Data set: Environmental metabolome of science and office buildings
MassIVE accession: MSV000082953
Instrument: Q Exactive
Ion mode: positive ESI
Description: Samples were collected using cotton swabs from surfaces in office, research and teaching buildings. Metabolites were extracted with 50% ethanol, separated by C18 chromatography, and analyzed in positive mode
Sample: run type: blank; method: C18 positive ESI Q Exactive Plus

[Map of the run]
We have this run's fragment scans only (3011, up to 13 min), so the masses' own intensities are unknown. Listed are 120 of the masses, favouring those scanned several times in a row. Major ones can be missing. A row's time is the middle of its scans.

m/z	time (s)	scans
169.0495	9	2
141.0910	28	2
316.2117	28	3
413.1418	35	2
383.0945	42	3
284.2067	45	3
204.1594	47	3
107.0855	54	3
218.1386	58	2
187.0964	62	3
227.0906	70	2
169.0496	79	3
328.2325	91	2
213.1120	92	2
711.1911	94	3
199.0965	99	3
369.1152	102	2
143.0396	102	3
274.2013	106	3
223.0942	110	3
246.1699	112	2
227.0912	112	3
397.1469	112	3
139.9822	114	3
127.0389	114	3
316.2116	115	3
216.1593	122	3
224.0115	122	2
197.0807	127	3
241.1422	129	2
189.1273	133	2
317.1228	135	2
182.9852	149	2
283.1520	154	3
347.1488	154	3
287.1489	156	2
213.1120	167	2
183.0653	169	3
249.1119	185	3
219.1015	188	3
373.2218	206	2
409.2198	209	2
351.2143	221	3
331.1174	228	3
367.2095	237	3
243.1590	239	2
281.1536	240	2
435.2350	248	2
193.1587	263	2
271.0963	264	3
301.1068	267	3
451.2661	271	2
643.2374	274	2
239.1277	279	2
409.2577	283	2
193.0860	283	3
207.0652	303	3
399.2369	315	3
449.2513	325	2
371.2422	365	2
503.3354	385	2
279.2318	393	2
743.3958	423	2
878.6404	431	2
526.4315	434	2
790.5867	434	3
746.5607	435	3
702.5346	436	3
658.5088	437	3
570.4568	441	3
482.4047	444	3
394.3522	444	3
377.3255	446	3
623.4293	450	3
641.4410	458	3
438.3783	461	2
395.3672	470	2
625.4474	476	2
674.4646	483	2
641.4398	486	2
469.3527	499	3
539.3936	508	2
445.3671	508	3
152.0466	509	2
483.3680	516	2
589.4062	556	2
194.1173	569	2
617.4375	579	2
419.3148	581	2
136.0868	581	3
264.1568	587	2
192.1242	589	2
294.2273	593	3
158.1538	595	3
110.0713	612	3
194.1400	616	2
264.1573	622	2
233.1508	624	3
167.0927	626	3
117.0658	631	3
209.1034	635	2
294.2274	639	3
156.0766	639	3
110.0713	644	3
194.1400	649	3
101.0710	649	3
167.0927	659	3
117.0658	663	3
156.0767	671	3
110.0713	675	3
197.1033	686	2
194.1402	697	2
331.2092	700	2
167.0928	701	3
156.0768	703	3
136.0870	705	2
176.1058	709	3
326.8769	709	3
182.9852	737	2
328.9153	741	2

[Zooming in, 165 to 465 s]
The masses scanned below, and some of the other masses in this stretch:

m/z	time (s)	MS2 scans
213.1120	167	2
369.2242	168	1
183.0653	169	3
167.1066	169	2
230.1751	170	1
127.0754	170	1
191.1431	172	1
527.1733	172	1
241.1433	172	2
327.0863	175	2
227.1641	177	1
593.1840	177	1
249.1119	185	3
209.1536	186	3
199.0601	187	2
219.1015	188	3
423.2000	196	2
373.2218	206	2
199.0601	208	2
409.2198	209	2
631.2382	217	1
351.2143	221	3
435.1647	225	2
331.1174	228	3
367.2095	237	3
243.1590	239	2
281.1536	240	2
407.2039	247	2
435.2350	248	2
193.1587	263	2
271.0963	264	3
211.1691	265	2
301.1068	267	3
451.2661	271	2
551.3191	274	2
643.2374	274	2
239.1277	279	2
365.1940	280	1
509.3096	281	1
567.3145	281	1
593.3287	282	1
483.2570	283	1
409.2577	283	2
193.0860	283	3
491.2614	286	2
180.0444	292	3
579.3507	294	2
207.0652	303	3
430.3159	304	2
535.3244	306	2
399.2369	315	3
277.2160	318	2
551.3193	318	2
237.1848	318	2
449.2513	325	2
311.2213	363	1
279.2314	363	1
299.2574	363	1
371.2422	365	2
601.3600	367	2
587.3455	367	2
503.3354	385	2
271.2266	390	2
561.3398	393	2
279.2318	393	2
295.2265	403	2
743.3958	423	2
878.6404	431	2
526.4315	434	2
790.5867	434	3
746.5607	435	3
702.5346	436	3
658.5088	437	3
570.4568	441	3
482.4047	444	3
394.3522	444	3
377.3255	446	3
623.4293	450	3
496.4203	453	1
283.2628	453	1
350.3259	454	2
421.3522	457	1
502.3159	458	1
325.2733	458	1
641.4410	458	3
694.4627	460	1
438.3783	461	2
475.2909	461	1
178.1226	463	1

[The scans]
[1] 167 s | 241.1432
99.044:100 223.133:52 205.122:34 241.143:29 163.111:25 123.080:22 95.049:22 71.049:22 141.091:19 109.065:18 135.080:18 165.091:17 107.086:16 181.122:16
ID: Composition C13H21O4+; not identified further. Confidence 0.99.
Fragment ions:
  241.143 = C13H21O4+ precursor
  223.133 = C13H19O3+
  205.122 = C13H17O2+
  181.122 = C11H17O2+
  165.091 = C10H13O2+
  163.111 = C11H15O+
  141.091 = C8H13O2+
  135.080 = C9H11O+
  109.065 = C7H9O+
  107.086 = C8H11+
  99.044 = C5H7O2+
  95.049 = C6H7O+
  71.049 = C4H7O+
Candidates for C13H20O4 [M+H]+, with the chance of each:
  tridecane-2,5,8,11-tetrone, CCC(=O)CCC(=O)CCC(=O)CCC(C)=O: 10%
  tridecane-2,5,8,12-tetrone, CC(=O)CCCC(=O)CCC(=O)CCC(C)=O: 6%
  tridecane-2,5,9,12-tetrone, CC(=O)CCC(=O)CCCC(=O)CCC(C)=O: 6%
  none of these: 78%

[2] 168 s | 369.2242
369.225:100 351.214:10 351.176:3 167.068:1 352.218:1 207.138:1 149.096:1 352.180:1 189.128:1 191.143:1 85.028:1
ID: C18H34NaO6+; most likely C18H34O6 as [M+Na]+. No structure assigned. Confidence 0.97.
Fragment ions:
  369.225 = C18H34NaO6+ precursor
  351.214 = C18H32NaO5+
  191.143 = C13H19O+
  189.128 = C13H17O+
  167.068 = C7H12NaO3+
  149.096 = C10H13O+
  85.028 = C4H5O2+
Candidates for C18H34O6 [M+Na]+, with the chance of each:
  Phloionic acid, O=C(O)CCCCCCCC(O)C(O)CCCCCCCC(=O)O: 14%
  13-(2,3-dihydroxycyclopentyl)-6,7-dihydroxytridecanoic acid, O=C(O)CCCCC(O)C(O)CCCCCCC1CCC(O)C1O: 3%
  none of these: 83%

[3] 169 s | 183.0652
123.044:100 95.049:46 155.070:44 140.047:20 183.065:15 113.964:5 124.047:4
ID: [M+H]+ of Syringaldehyde (C9H10O4); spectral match. COc1cc(C=O)cc(OC)c1O.
Fragment ions:
  183.065 = C9H11O4+ precursor
  155.070 = C8H11O3+
  140.047 = C7H8O3+•
  123.044 = C7H7O2+
  95.049 = C6H7O+

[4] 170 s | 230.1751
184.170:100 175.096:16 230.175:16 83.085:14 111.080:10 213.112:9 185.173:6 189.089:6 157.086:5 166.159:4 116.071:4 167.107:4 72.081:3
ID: C12H24NO3+; most likely C12H23NO3 as [M+H]+. No structure assigned. Confidence 0.97.
Fragment ions:
  230.175 = C12H24NO3+ precursor
  184.170 = C11H22NO+
  166.159 = C11H20N+
  157.086 = C8H13O3+
  116.071 = C5H10NO2+
  111.080 = C7H11O+
  83.085 = C6H11+

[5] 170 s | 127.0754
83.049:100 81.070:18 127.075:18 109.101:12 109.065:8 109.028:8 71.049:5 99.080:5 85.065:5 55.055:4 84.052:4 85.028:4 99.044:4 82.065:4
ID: Composition C7H11O2+; not identified further. Confidence 1.00.
Fragment ions:
  127.075 = C7H11O2+ precursor
  109.065 = C7H9O+
  99.080 = C6H11O+
  99.044 = C5H7O2+
  85.065 = C5H9O+
  85.028 = C4H5O2+
  83.049 = C5H7O+
  81.070 = C6H9+
  71.049 = C4H7O+
  55.055 = C4H7+

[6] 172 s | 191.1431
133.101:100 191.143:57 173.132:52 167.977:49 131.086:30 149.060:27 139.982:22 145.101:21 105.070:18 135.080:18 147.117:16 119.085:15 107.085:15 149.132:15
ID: Composition C13H19O+; not identified further. Confidence 1.00.
Fragment ions:
  191.143 = C13H19O+ precursor
  173.132 = C13H17+
  149.132 = C11H17+
  147.117 = C11H15+
  145.101 = C11H13+
  135.080 = C9H11O+
  133.101 = C10H13+
  131.086 = C10H11+
  119.085 = C9H11+
  107.085 = C8H11+
  105.070 = C8H9+

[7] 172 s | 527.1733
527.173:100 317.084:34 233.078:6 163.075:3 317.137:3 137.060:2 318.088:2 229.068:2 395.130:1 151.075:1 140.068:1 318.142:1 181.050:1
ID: C22H32NaO13+; most likely C22H32O13 as [M+Na]+. No structure assigned. Confidence 0.99.
Fragment ions:
  527.173 = C22H32NaO13+ precursor
  395.130 = C17H24NaO9+
  317.137 = C16H22NaO5+
  317.084 = C11H18NaO9+
  233.078 = C11H14NaO4+
  229.068 = C8H14NaO6+
  163.075 = C10H11O2+
  151.075 = C9H11O2+
  137.060 = C8H9O2+
Candidates for C22H32O13 [M+Na]+, with the chance of each:
  COc1cc(C=CCO)cc(OC)c1OC1OC(COC2OCC(O)(CO)C2O)C(O)C(O)C1O: 18%
  none of these: 82%

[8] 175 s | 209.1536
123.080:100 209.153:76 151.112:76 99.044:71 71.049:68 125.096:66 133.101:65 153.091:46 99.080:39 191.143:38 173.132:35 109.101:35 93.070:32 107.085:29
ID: Composition C13H21O2+; not identified further. Confidence 1.00.
Fragment ions:
  209.153 = C13H21O2+ precursor
  191.143 = C13H19O+
  173.132 = C13H17+
  153.091 = C9H13O2+
  151.112 = C10H15O+
  133.101 = C10H13+
  109.101 = C8H13+
  107.085 = C8H11+
  99.080 = C6H11O+
  99.044 = C5H7O2+
  93.070 = C7H9+
  71.049 = C4H7O+

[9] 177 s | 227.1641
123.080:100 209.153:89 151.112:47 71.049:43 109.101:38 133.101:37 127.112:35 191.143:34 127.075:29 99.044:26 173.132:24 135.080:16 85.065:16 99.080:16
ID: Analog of 7-methylidene-10-oxo-4-propan-2-ylundec-5-enoic acid (C=C(C=CC(CCC(=O)O)C(C)C)CCC(C)=O); mass difference -26.0157, -C2H2. So [M+H]+ of C13H22O3. The link is tentative.
Fragment ions:
  209.153 = C13H21O2+
  191.143 = C13H19O+
  173.132 = C13H17+
  151.112 = C10H15O+
  133.101 = C10H13+
  127.112 = C8H15O+
  127.075 = C7H11O2+
  109.101 = C8H13+
  99.044 = C5H7O2+
  85.065 = C5H9O+
  71.049 = C4H7O+

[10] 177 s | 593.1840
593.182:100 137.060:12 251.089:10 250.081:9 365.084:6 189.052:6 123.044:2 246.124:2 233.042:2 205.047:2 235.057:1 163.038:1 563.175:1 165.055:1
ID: C26H34NaO14+; most likely C26H34O14 as [M+Na]+. No structure assigned. Confidence 0.98.
Fragment ions:
  593.182 = C26H34NaO14+ precursor
  563.175 = C25H32NaO13+
  365.084 = C15H18NaO9+
  251.089 = C11H16NaO5+
  250.081 = C11H15NaO5+•
  246.124 = C15H18O3+•
  235.057 = C10H12NaO5+
  233.042 = C10H10NaO5+
  205.047 = C9H10NaO4+
  189.052 = C9H10NaO3+
  165.055 = C9H9O3+
  163.038 = C9H7O3+
  137.060 = C8H9O2+
  123.044 = C7H7O2+
Candidates for C26H34O14 [M+Na]+, with the chance of each:
  COc1cc(C(=O)OCC2OC(Oc3c(OC)cc(CC(O)CO)cc3OC)C(O)C(O)C2O)cc(OC)c1O (in silico): 15%
  none of these: 85%

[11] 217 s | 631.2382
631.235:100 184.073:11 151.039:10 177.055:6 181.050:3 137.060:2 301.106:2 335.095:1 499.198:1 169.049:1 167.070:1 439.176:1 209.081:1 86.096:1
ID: Precursor loses C5H8O4 to 499.198. Fragments with one fitting formula: 137.060 C8H9O2+, 86.096 C5H12N+. No formula scored well. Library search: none.

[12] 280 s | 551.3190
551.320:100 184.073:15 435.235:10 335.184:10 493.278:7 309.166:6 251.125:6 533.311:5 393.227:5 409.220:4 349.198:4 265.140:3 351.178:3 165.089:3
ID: No formula scored well. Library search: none.

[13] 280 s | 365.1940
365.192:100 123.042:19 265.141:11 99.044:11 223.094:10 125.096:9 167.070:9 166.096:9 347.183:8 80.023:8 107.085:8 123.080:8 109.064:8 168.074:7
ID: Tentative composition C18H30NaO6+. A better scan would help confirm this. Confidence 0.79.
Fragment ions:
  365.192 = C18H30NaO6+ precursor
  347.183 = C18H28NaO5+
  265.141 = C13H22NaO4+
  223.094 = C10H16NaO4+
  167.070 = C9H11O3+
  123.042 = C5H8NaO2+
  109.064 = C7H9O+
  107.085 = C8H11+
  99.044 = C5H7O2+

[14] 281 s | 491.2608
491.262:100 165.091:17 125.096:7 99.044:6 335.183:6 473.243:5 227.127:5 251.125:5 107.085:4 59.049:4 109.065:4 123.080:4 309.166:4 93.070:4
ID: C25H40NaO8+; most likely C25H40O8 as [M+Na]+. No structure assigned. Confidence 0.78.
Fragment ions:
  491.262 = C25H40NaO8+ precursor
  335.183 = C17H28NaO5+
  309.166 = C15H26NaO5+
  251.125 = C12H20NaO4+
  227.127 = C12H19O4+
  165.091 = C10H13O2+
  109.065 = C7H9O+
  107.085 = C8H11+
  99.044 = C5H7O2+
  93.070 = C7H9+
  59.049 = C3H7O+

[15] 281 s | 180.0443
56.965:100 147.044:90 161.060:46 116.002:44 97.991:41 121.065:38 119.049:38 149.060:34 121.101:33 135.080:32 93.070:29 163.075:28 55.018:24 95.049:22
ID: Reads as calcium adduct ion (CaC6H10N3O+). Confidence 0.69.

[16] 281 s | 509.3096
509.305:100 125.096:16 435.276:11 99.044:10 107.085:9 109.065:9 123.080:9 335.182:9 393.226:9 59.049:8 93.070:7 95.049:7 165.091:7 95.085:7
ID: Fragments with one fitting formula: 109.065 C7H9O+, 107.085 C8H11+, 99.044 C5H7O2+, 95.085 C7H11+, 95.049 C6H7O+, 93.070 C7H9+, 59.049 C3H7O+. No formula scored well. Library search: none.

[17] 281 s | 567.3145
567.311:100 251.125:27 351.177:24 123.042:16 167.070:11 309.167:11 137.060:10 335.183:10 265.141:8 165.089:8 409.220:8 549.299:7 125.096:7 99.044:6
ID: Tentative composition C28H48NaO10+. Confidence 0.59.
Fragment ions:
  567.311 = C28H48NaO10+ precursor
  409.220 = C20H34NaO7+
  351.177 = C17H28NaO6+
  335.183 = C17H28NaO5+
  309.167 = C15H26NaO5+
  265.141 = C13H22NaO4+
  251.125 = C12H20NaO4+
  167.070 = C9H11O3+
  165.089 = C8H14NaO2+
  137.060 = C8H9O2+
  123.042 = C5H8NaO2+
  99.044 = C5H7O2+

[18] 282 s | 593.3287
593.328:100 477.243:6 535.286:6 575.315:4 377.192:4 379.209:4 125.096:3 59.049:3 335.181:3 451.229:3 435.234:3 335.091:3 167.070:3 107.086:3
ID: C30H50NaO10+; most likely C30H50O10 as [M+Na]+. No structure assigned. A better scan would help confirm this. Confidence 0.78.
Fragment ions:
  593.328 = C30H50NaO10+ precursor
  535.286 = C27H44NaO9+
  451.229 = C22H36NaO8+
  435.234 = C22H36NaO7+
  379.209 = C19H32NaO6+
  377.192 = C19H30NaO6+
  167.070 = C9H11O3+
  107.086 = C8H11+
  59.049 = C3H7O+

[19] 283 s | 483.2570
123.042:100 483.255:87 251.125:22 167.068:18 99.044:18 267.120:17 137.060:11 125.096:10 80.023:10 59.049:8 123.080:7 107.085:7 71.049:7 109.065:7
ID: Tentative composition C23H40NaO9+. Confidence 0.59.
Fragment ions:
  483.255 = C23H40NaO9+ precursor
  267.120 = C12H20NaO5+
  251.125 = C12H20NaO4+
  167.068 = C7H12NaO3+
  137.060 = C8H9O2+
  123.042 = C5H8NaO2+
  109.065 = C7H9O+
  107.085 = C8H11+
  99.044 = C5H7O2+
  71.049 = C4H7O+
  59.049 = C3H7O+

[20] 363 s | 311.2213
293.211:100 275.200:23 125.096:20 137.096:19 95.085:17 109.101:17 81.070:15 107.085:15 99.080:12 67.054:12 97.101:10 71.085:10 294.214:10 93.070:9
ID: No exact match. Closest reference: 8-hydroxy-8-(3-octyloxiran-2-yl)octanoic acid, CCCCCCCCC1OC1C(O)CCCCCCC(=O)O ([M+H-H2O]+ 297.2424), shifted by +13.9793 (+O -H2). Ion formula C18H31O4+. Treat the relationship as a lead only.
Fragment ions:
  293.211 = C18H29O3+
  275.200 = C18H27O2+
  137.096 = C9H13O+
  109.101 = C8H13+
  107.085 = C8H11+
  99.080 = C6H11O+
  97.101 = C7H13+
  95.085 = C7H11+
  93.070 = C7H9+
  81.070 = C6H9+
  71.085 = C5H11+
  67.054 = C5H7+

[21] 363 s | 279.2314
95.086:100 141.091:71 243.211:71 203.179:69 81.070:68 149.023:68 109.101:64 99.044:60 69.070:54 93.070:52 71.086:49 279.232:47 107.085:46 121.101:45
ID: Composition C18H31O2+; not identified further. Confidence 1.00.
Fragment ions:
  279.232 = C18H31O2+ precursor
  243.211 = C18H27+
  203.179 = C15H23+
  141.091 = C8H13O2+
  109.101 = C8H13+
  107.085 = C8H11+
  99.044 = C5H7O2+
  95.086 = C7H11+
  93.070 = C7H9+
  81.070 = C6H9+
  71.086 = C5H11+
  69.070 = C5H9+

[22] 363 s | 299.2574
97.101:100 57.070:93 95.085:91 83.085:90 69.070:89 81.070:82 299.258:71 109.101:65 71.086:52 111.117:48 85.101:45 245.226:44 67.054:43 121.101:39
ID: Composition C18H35O3+; not identified further. Confidence 1.00.
Fragment ions:
  299.258 = C18H35O3+ precursor
  245.226 = C18H29+
  111.117 = C8H15+
  109.101 = C8H13+
  97.101 = C7H13+
  95.085 = C7H11+
  85.101 = C6H13+
  83.085 = C6H11+
  81.070 = C6H9+
  71.086 = C5H11+
  69.070 = C5H9+
  67.054 = C5H7+
  57.070 = C4H9+

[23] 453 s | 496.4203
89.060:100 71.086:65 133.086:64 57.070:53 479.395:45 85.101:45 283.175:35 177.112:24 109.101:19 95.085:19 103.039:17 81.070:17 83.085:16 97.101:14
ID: C26H58NO7+; most likely C26H54O7 as [M+NH4]+. No structure assigned. Confidence 0.94.
Fragment ions:
  479.395 = C26H55O7+
  283.175 = C12H27O7+
  109.101 = C8H13+
  103.039 = C4H7O3+
  97.101 = C7H13+
  95.085 = C7H11+
  85.101 = C6H13+
  83.085 = C6H11+
  81.070 = C6H9+
  71.086 = C5H11+
  57.070 = C4H9+
Candidates for C26H54O7 [M+NH4]+, with the chance of each:
  3,6,9,12,15,18-Hexaoxadotriacontan-1-ol, CCCCCCCCCCCCCCOCCOCCOCCOCCOCCOCCO: 48%
  none of these: 52%

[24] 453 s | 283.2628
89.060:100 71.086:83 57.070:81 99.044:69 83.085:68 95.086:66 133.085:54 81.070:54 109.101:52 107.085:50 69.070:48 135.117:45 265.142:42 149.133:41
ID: Composition C18H35O2+; not identified further. Possibly formed in the source. Confidence 0.95.
Fragment ions:
  149.133 = C11H17+
  135.117 = C10H15+
  109.101 = C8H13+
  107.085 = C8H11+
  99.044 = C5H7O2+
  95.086 = C7H11+
  83.085 = C6H11+
  81.070 = C6H9+
  71.086 = C5H11+
  69.070 = C5H9+
  57.070 = C4H9+

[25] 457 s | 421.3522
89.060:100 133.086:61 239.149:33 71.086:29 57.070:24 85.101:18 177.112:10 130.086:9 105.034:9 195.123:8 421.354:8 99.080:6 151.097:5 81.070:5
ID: C23H49O6+; most likely C23H48O6 as [M+H]+. No structure assigned. Confidence 0.96.
Fragment ions:
  421.354 = C23H49O6+ precursor
  239.149 = C10H23O6+
  195.123 = C8H19O5+
  151.097 = C6H15O4+
  105.034 = C7H5O+
  99.080 = C6H11O+
  85.101 = C6H13+
  81.070 = C6H9+
  71.086 = C5H11+
  57.070 = C4H9+
Candidates for C23H48O6 [M+H]+, with the chance of each:
  2-[2-[2-[2-(2-tridecoxyethoxy)ethoxy]ethoxy]ethoxy]ethanol, CCCCCCCCCCCCCOCCOCCOCCOCCOCCO: 48%
  none of these: 52%

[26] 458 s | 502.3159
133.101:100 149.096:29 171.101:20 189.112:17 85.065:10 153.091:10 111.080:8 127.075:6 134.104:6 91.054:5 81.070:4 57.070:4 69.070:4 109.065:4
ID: C29H40O6, [M+NH4]+: CCCc1ccc(C2OC(C(O)CO)C3OC(c4ccc(CCC)cc4)OC(CCC)C3O2)cc1 or an isomer (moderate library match).
Fragment ions:
  189.112 = C9H17O4+
  171.101 = C9H15O3+
  153.091 = C9H13O2+
  149.096 = C10H13O+
  133.101 = C10H13+
  109.065 = C7H9O+
  91.054 = C7H7+
  85.065 = C5H9O+

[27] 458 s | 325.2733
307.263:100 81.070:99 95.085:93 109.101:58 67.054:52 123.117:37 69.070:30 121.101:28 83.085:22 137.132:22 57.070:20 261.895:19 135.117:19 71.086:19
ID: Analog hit: 8-hydroxy-8-(3-octyloxiran-2-yl)octanoic acid | CCCCCCCCC1OC1C(O)CCCCCCC(=O)O | [M+H-H2O]+ | delta +28.0313 | +C2H4. Ion formula C20H37O3+. Most simply C2H4 more (chain two carbons longer, or two methyls), position undetermined. The formula is firmer than the structure.
Fragment ions:
  307.263 = C20H35O2+
  137.132 = C10H17+
  135.117 = C10H15+
  123.117 = C9H15+
  109.101 = C8H13+
  95.085 = C7H11+
  83.085 = C6H11+
  81.070 = C6H9+
  71.086 = C5H11+
  69.070 = C5H9+
  67.054 = C5H7+
  57.070 = C4H9+

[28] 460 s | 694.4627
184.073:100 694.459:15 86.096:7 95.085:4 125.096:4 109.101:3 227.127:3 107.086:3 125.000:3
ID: Composition C35H69NO10P+; not identified further. Confidence 0.99. Likely class: Glycerophospholipids.
Fragment ions:
  694.459 = C35H69NO10P+ precursor
  184.073 = C5H15NO4P+
  86.096 = C5H12N+

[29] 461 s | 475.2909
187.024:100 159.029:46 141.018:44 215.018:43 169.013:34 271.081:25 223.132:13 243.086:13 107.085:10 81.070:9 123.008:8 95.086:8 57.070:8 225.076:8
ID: C24H43O9+; most likely C24H42O9 as [M+H]+. No structure assigned. Confidence 0.94.
Fragment ions:
  243.086 = C11H15O6+
  225.076 = C11H13O5+
  223.132 = C13H19O3+
  215.018 = C8H7O7+
  187.024 = C7H7O6+
  169.013 = C7H5O5+
  159.029 = C6H7O5+
  141.018 = C6H5O4+
  107.085 = C8H11+
  95.086 = C7H11+
  81.070 = C6H9+
  57.070 = C4H9+

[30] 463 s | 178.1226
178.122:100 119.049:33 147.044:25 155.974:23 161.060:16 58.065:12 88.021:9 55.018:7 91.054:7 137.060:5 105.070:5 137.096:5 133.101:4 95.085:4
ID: Composition C11H16NO+; not identified further. Confidence 0.94.
Fragment ions:
  178.122 = C11H16NO+ precursor
  137.096 = C9H13O+
  133.101 = C10H13+
  119.049 = C8H7O+
  105.070 = C8H9+
  95.085 = C7H11+
  91.054 = C7H7+
  58.065 = C3H8N+
  55.018 = C3H3O+
Candidates for C11H16NO [M]+, with the chance of each:
  trimethyl(phenacyl)azanium, C[N+](C)(C)CC(=O)c1ccccc1: 29%
  (2-formylphenyl)methyl-trimethylazanium, C[N+](C)(C)Cc1ccccc1C=O: 6%
  none of these: 65%

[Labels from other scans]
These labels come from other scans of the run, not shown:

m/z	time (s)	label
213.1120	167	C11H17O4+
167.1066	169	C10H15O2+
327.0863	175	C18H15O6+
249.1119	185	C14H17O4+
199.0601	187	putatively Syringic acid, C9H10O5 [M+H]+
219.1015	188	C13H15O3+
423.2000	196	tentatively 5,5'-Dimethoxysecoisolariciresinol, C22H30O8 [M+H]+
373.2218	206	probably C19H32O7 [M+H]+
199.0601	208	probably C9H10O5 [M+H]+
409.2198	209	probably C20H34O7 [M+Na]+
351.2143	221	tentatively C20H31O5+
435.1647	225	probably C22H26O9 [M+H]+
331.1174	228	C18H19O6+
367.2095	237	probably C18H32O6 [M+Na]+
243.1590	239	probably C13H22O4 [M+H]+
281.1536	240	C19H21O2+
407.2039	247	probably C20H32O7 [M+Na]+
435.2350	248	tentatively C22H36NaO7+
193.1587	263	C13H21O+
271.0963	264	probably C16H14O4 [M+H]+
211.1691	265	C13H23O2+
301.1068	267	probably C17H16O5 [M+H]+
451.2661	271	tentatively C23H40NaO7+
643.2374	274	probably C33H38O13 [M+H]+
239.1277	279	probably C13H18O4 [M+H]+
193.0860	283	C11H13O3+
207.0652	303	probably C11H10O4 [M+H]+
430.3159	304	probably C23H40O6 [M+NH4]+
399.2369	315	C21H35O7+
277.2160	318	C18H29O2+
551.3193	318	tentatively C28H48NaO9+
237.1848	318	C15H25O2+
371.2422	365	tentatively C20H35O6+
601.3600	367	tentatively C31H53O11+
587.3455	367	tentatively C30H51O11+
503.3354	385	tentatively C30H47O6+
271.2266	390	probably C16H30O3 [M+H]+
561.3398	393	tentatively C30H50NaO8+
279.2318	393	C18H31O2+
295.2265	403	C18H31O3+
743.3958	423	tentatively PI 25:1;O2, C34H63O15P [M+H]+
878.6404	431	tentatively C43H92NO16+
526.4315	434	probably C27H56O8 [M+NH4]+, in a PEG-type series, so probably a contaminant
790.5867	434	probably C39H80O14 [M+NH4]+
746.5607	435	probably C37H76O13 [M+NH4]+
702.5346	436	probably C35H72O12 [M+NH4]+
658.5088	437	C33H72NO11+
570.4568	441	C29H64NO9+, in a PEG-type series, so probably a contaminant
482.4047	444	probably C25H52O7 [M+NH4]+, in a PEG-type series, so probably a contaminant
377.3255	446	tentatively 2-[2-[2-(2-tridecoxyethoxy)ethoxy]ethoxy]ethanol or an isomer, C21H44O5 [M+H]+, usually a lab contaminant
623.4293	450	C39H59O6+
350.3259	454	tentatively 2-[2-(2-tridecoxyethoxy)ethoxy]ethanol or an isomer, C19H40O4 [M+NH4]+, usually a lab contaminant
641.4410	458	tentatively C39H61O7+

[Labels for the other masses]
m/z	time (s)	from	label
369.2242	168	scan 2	probably C18H34O6 [M+Na]+
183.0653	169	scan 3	putatively Syringaldehyde, C9H10O4 [M+H]+
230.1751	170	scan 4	probably C12H23NO3 [M+H]+
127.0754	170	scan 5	C7H11O2+
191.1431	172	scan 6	C13H19O+
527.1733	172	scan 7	probably C22H32O13 [M+Na]+
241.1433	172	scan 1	C13H21O4+
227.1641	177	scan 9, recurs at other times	probably C13H22O3 [M+H]+ (perhaps background, or a peak's tail)
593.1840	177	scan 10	probably C26H34O14 [M+Na]+
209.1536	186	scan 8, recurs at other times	C13H21O2+ (perhaps background, or a peak's tail)
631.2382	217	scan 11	unassigned
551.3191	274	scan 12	unassigned
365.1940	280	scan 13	tentatively C18H30NaO6+
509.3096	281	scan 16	unassigned
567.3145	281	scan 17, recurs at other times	tentatively C28H48NaO10+ (perhaps background, or a peak's tail)
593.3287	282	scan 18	probably C30H50O10 [M+Na]+
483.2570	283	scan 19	tentatively C23H40NaO9+
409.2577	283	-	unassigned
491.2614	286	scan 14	probably C25H40O8 [M+Na]+
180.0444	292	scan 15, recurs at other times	probably a calcium adduct ion (perhaps background, or a peak's tail)
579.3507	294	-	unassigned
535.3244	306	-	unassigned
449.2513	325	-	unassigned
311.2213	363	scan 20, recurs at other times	C18H31O4+ (perhaps background, or a peak's tail)
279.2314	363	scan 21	C18H31O2+
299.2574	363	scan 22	C18H35O3+
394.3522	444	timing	probably [M+NH4]+ of the molecule that gives 377.3255 (C21H44O5), usually a lab contaminant
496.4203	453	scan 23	probably C26H54O7 [M+NH4]+
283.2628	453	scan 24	C18H35O2+
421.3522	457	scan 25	probably C23H48O6 [M+H]+
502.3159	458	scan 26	tentatively CCCc1ccc(C2OC(C(O)CO)C3OC(c4ccc(CCC)cc4)OC(CCC)C3O2)cc1 or an isomer, C29H40O6 [M+NH4]+
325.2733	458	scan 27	C20H37O3+
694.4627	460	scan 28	C35H69NO10P+
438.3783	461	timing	probably [M+NH4]+ of the molecule that gives 421.3522 (C23H48O6)
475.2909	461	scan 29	probably C24H42O9 [M+H]+
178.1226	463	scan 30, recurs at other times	C11H16NO+ (perhaps background, or a peak's tail)

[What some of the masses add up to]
- At 446 s, 2 masses probably come from one molecule, tentatively 2-[2-[2-(2-tridecoxyethoxy)ethoxy]ethoxy]ethanol or an isomer (C21H44O5), usually a lab contaminant: 377.3255 [M+H]+ and 394.3522 [M+NH4]+.
- At 457 s, 2 masses probably come from one molecule, C23H48O6: 421.3522 [M+H]+ and 438.3783 [M+NH4]+.